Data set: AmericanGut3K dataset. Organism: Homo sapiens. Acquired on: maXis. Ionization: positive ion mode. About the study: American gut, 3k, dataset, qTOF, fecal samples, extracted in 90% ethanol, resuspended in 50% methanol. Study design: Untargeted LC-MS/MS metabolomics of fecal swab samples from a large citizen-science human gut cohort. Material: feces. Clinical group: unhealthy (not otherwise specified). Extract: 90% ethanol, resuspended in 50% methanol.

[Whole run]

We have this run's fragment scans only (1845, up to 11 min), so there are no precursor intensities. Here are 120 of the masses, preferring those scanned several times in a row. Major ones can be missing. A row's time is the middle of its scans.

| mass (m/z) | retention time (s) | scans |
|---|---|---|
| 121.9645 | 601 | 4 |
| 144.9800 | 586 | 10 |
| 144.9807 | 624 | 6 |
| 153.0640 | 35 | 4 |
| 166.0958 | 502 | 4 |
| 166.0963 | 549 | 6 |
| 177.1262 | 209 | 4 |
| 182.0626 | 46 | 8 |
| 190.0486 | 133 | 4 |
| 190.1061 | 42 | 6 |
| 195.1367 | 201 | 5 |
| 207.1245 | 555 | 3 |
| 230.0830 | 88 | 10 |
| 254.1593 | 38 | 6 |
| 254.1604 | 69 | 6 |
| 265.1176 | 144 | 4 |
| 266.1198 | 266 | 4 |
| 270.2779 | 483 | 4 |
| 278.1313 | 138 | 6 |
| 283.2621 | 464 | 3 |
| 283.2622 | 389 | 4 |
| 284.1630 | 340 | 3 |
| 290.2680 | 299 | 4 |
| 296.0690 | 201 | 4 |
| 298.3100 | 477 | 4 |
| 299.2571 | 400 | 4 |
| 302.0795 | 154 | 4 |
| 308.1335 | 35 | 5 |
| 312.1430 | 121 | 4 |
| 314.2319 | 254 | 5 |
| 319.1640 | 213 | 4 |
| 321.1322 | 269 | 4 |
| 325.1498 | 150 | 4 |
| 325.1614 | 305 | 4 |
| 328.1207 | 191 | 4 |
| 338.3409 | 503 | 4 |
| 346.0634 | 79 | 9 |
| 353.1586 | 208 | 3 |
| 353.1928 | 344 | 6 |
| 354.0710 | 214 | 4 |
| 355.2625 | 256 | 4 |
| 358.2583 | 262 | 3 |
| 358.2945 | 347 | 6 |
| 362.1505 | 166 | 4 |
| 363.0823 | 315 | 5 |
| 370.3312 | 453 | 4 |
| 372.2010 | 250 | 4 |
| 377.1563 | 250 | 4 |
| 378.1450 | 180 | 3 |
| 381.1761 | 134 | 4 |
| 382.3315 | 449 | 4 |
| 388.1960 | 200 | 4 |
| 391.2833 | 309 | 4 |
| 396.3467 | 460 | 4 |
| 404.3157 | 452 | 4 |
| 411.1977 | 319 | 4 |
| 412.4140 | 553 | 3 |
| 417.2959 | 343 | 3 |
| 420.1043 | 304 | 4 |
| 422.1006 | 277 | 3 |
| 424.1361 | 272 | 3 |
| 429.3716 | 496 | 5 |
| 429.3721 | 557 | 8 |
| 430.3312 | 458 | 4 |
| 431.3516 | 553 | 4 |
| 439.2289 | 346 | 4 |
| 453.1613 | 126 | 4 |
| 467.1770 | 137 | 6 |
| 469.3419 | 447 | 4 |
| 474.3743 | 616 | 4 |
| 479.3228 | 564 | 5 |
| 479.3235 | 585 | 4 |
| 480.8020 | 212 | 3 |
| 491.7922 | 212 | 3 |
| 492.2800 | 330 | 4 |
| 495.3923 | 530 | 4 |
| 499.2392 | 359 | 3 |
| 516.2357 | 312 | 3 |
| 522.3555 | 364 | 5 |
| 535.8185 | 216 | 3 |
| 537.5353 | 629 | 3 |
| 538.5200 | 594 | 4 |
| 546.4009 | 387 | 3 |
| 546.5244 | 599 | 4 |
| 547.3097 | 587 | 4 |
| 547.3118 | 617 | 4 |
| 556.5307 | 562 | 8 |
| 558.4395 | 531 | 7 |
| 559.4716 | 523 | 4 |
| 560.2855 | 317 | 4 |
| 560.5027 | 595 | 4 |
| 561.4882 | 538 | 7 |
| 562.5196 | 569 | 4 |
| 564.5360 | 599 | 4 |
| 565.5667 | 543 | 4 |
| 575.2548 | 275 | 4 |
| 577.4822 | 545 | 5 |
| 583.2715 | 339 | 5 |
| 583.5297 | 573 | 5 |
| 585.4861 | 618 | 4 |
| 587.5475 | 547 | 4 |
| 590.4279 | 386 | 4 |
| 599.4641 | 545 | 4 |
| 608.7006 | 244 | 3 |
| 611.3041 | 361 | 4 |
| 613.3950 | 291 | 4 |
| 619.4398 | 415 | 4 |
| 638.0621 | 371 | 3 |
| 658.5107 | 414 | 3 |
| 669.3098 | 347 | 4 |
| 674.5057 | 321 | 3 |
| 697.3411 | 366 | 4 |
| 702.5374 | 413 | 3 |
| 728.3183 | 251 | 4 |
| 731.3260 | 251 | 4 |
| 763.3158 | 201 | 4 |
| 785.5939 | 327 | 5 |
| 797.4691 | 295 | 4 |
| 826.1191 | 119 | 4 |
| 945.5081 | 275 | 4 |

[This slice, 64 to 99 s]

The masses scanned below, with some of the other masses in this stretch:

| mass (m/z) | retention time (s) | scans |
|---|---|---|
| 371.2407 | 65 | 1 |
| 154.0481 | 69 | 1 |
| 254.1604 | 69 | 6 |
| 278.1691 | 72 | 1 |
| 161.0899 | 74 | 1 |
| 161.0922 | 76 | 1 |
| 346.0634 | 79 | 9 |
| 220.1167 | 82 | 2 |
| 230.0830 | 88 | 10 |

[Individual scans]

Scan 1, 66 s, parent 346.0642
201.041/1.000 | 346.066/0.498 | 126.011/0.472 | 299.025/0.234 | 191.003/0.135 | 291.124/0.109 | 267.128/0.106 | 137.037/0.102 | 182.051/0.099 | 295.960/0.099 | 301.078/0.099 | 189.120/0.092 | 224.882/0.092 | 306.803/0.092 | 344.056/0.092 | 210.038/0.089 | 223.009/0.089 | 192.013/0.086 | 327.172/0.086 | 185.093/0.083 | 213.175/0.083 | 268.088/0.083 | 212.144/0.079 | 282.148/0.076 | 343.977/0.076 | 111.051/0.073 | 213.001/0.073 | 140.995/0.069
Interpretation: C11H16N5O4S2+; most likely C11H15N5O4S2 as [M+H]+. No structure assigned. A better scan would help confirm this.
Structure candidates for C11H15N5O4S2 [M+H]+, most likely first:
CON=C(C(=O)NCC1NC(C(=O)O)CS1)c1csc(N)n1 (in silico), p=14%
not listed, p=86%

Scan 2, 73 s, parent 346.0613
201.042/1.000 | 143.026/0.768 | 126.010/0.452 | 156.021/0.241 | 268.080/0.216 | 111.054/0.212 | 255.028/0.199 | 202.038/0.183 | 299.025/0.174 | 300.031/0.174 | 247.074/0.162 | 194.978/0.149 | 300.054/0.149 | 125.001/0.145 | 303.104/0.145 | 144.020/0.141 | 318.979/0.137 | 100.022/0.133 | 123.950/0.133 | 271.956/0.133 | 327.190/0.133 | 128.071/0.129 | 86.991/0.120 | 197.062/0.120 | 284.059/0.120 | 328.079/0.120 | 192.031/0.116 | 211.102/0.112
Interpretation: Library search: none. Candidate ion formulas, none certain: C13H17ClN3O4S+ 0.11. Mass differences fit CH2O2 to 300.054.

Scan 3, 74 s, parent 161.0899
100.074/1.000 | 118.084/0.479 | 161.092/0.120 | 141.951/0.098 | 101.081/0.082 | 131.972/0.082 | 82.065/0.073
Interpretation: Ion formula probably C6H13N2O3+. A better scan would help confirm this.

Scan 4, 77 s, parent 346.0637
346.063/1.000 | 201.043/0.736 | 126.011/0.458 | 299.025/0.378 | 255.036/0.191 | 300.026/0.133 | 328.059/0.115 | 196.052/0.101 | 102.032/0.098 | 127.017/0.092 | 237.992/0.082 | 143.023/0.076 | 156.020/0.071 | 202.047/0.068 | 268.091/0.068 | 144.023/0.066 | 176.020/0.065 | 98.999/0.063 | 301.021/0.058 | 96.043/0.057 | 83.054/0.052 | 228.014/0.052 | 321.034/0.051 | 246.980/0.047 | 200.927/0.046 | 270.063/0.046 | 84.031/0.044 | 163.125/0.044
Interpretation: C11H16N5O4S2+; most likely C11H15N5O4S2 as [M+H]+. No structure assigned. Class: Carboxylic acids and derivatives. A better scan would help confirm this.
Structure candidates for C11H15N5O4S2 [M+H]+, most likely first:
CON=C(C(=O)NCC1NC(C(=O)O)CS1)c1csc(N)n1 (in silico), p=14%
not listed, p=86%

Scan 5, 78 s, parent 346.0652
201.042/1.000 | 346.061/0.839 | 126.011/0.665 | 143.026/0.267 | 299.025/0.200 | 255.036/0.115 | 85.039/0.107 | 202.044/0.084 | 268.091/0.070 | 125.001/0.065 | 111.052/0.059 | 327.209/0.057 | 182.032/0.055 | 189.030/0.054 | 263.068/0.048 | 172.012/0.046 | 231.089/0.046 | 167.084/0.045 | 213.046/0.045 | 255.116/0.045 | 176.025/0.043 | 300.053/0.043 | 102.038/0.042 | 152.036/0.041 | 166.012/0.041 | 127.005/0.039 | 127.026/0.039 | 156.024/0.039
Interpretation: C11H16N5O4S2+; most likely C11H15N5O4S2 as [M+H]+. No structure assigned. Class: Carboxylic acids and derivatives.
Structure candidates for C11H15N5O4S2 [M+H]+, most likely first:
CON=C(C(=O)NCC1NC(C(=O)O)CS1)c1csc(N)n1 (in silico), p=18%
not listed, p=82%

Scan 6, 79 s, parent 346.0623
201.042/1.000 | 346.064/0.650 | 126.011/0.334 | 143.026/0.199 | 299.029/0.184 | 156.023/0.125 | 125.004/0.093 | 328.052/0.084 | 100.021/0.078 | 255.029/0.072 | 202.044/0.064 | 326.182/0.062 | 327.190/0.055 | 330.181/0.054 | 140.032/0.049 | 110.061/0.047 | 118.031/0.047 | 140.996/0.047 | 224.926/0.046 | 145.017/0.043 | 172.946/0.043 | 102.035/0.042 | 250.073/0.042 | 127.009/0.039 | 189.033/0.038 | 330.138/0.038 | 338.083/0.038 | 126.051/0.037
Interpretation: C11H16N5O4S2+; most likely C11H15N5O4S2 as [M+H]+. No structure assigned. Class: Carboxylic acids and derivatives. A better scan would help confirm this.
Structure candidates for C11H15N5O4S2 [M+H]+, most likely first:
CON=C(C(=O)NCC1NC(C(=O)O)CS1)c1csc(N)n1 (in silico), p=14%
not listed, p=86%

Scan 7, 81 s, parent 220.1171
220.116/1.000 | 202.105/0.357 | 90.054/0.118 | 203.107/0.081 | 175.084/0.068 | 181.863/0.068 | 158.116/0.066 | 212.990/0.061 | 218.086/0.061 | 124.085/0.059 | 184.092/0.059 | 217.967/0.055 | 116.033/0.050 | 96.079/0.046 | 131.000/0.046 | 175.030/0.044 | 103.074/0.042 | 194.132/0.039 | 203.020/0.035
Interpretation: C9H18NO5+; most likely C9H17NO5 as [M+H]+. No structure assigned.
Structure candidates for C9H17NO5 [M+H]+, most likely first:
pantothenic acid, CC(C)(CO)C(O)C(=O)NCCC(=O)O, p=33%
Hyacinthacine c4, CC1C(O)C(O)C2C(O)C(O)C(CO)N12, p=4%
not listed, p=63%

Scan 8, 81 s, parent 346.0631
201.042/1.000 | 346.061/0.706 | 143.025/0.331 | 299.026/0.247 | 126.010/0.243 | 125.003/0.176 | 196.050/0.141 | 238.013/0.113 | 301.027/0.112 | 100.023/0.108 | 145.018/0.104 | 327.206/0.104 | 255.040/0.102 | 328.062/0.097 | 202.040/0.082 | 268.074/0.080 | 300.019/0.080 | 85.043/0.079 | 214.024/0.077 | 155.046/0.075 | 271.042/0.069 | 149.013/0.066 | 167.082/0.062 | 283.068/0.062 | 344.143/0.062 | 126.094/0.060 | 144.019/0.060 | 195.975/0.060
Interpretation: C11H16N5O4S2+; most likely C11H15N5O4S2 as [M+H]+. No structure assigned. Class: Carboxylic acids and derivatives. A better scan would help confirm this.
Structure candidates for C11H15N5O4S2 [M+H]+, most likely first:
CON=C(C(=O)NCC1NC(C(=O)O)CS1)c1csc(N)n1 (in silico), p=14%
not listed, p=86%

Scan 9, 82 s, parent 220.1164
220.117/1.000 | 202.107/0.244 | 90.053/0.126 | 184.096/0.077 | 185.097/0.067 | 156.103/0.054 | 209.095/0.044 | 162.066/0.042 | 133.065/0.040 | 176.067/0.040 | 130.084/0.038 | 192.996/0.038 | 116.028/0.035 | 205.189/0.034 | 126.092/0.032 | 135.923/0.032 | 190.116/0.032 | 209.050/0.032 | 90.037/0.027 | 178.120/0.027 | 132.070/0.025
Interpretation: Composition C9H18NO5+; not identified further.
Structure candidates for C9H17NO5 [M+H]+, most likely first:
pantothenic acid, CC(C)(CO)C(O)C(=O)NCCC(=O)O, p=33%
Hyacinthacine c4, CC1C(O)C(O)C2C(O)C(O)C(CO)N12, p=5%
3-(4,6-dihydroxyhexanoylamino)propanoic acid, O=C(O)CCNC(=O)CCC(O)CCO, p=3%
not listed, p=59%

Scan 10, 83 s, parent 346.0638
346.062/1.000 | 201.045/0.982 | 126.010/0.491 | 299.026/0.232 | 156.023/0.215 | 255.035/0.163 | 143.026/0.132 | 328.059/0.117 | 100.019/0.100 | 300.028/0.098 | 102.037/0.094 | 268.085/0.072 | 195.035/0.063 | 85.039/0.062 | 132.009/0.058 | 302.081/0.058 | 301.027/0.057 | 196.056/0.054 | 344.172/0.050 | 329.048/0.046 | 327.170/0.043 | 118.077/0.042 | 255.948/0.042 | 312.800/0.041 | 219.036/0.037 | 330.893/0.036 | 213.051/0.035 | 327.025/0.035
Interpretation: C11H16N5O4S2+; most likely C11H15N5O4S2 as [M+H]+. No structure assigned. Class: Carboxylic acids and derivatives.
Structure candidates for C11H15N5O4S2 [M+H]+, most likely first:
CON=C(C(=O)NCC1NC(C(=O)O)CS1)c1csc(N)n1 (in silico), p=18%
not listed, p=82%

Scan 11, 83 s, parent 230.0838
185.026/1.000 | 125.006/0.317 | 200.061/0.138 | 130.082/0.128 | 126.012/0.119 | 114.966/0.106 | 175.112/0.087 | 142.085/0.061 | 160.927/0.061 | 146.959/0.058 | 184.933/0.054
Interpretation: Ion formula probably C10H16NO3S+.

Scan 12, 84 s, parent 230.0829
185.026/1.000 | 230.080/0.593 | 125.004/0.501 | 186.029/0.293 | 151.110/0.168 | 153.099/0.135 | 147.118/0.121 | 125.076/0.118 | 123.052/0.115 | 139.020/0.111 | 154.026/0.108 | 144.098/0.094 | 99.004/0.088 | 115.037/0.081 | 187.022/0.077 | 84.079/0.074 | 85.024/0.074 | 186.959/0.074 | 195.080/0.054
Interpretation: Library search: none. Candidate ion formulas, none certain: C10H16NO3S+ 0.17. Mass differences fit C2H7N to 185.026, C3H9NO2 to 139.020. By mass alone: 84.079 C5H10N+.

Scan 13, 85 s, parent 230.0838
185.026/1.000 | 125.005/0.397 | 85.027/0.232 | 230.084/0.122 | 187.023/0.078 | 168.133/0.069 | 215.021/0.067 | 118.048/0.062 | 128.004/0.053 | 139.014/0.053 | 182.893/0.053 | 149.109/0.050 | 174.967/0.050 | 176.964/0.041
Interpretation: Ion formula probably C10H16NO3S+.

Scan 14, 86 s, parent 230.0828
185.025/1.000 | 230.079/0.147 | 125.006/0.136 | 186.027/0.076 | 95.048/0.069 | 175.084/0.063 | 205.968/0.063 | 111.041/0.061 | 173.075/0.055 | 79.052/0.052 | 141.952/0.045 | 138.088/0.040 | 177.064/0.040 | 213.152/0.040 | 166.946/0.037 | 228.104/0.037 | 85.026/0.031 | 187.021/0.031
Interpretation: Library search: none. Candidate ion formulas, none certain: C10H16NO3S+ 0.14. Mass differences fit C2H7N to 185.025.

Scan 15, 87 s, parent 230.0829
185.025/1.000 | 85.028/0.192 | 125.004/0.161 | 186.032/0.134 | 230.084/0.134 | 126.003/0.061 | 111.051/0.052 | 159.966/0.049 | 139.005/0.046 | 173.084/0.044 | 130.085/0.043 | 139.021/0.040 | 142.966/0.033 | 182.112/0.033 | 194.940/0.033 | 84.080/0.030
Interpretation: Ion formula probably C10H16NO3S+.

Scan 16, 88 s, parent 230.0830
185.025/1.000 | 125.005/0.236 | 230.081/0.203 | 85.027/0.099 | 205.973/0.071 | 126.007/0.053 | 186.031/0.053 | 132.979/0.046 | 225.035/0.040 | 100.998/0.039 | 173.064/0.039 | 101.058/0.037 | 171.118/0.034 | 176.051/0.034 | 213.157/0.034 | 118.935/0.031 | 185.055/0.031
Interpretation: Ion formula probably C10H16NO3S+. This ion alone may not settle the call.

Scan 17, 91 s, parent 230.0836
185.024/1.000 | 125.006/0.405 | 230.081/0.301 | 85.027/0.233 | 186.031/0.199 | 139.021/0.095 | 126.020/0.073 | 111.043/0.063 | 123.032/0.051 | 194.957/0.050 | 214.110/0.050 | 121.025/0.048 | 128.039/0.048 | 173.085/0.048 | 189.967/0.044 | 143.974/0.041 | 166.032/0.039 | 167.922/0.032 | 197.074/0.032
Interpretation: Ion formula probably C10H16NO3S+.

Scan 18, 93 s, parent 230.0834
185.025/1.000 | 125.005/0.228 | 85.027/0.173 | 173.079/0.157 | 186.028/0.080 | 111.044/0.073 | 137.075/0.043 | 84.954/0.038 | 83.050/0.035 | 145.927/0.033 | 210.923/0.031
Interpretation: Ion formula probably C10H16NO3S+.

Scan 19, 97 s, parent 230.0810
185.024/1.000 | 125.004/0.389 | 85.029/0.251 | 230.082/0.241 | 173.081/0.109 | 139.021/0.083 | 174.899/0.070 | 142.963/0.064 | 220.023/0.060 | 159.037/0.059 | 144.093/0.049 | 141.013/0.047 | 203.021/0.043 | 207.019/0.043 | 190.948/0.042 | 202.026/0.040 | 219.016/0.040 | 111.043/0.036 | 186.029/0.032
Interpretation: Ion formula probably C13H12NO3+. This ion alone may not settle the call.

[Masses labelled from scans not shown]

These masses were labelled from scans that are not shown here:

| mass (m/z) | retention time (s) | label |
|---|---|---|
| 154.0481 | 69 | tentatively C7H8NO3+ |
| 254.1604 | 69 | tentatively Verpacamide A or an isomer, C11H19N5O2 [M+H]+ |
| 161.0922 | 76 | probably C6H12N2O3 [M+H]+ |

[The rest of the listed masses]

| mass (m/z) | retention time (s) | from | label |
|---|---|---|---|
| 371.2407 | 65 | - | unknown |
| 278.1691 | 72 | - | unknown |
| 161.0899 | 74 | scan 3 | tentatively C6H13N2O3+ |
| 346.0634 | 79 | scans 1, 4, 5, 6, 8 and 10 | probably C11H15N5O4S2 [M+H]+ |
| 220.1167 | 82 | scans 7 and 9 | probably C9H17NO5 [M+H]+ |
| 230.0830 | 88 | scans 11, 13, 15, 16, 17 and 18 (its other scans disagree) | tentatively C10H16NO3S+ |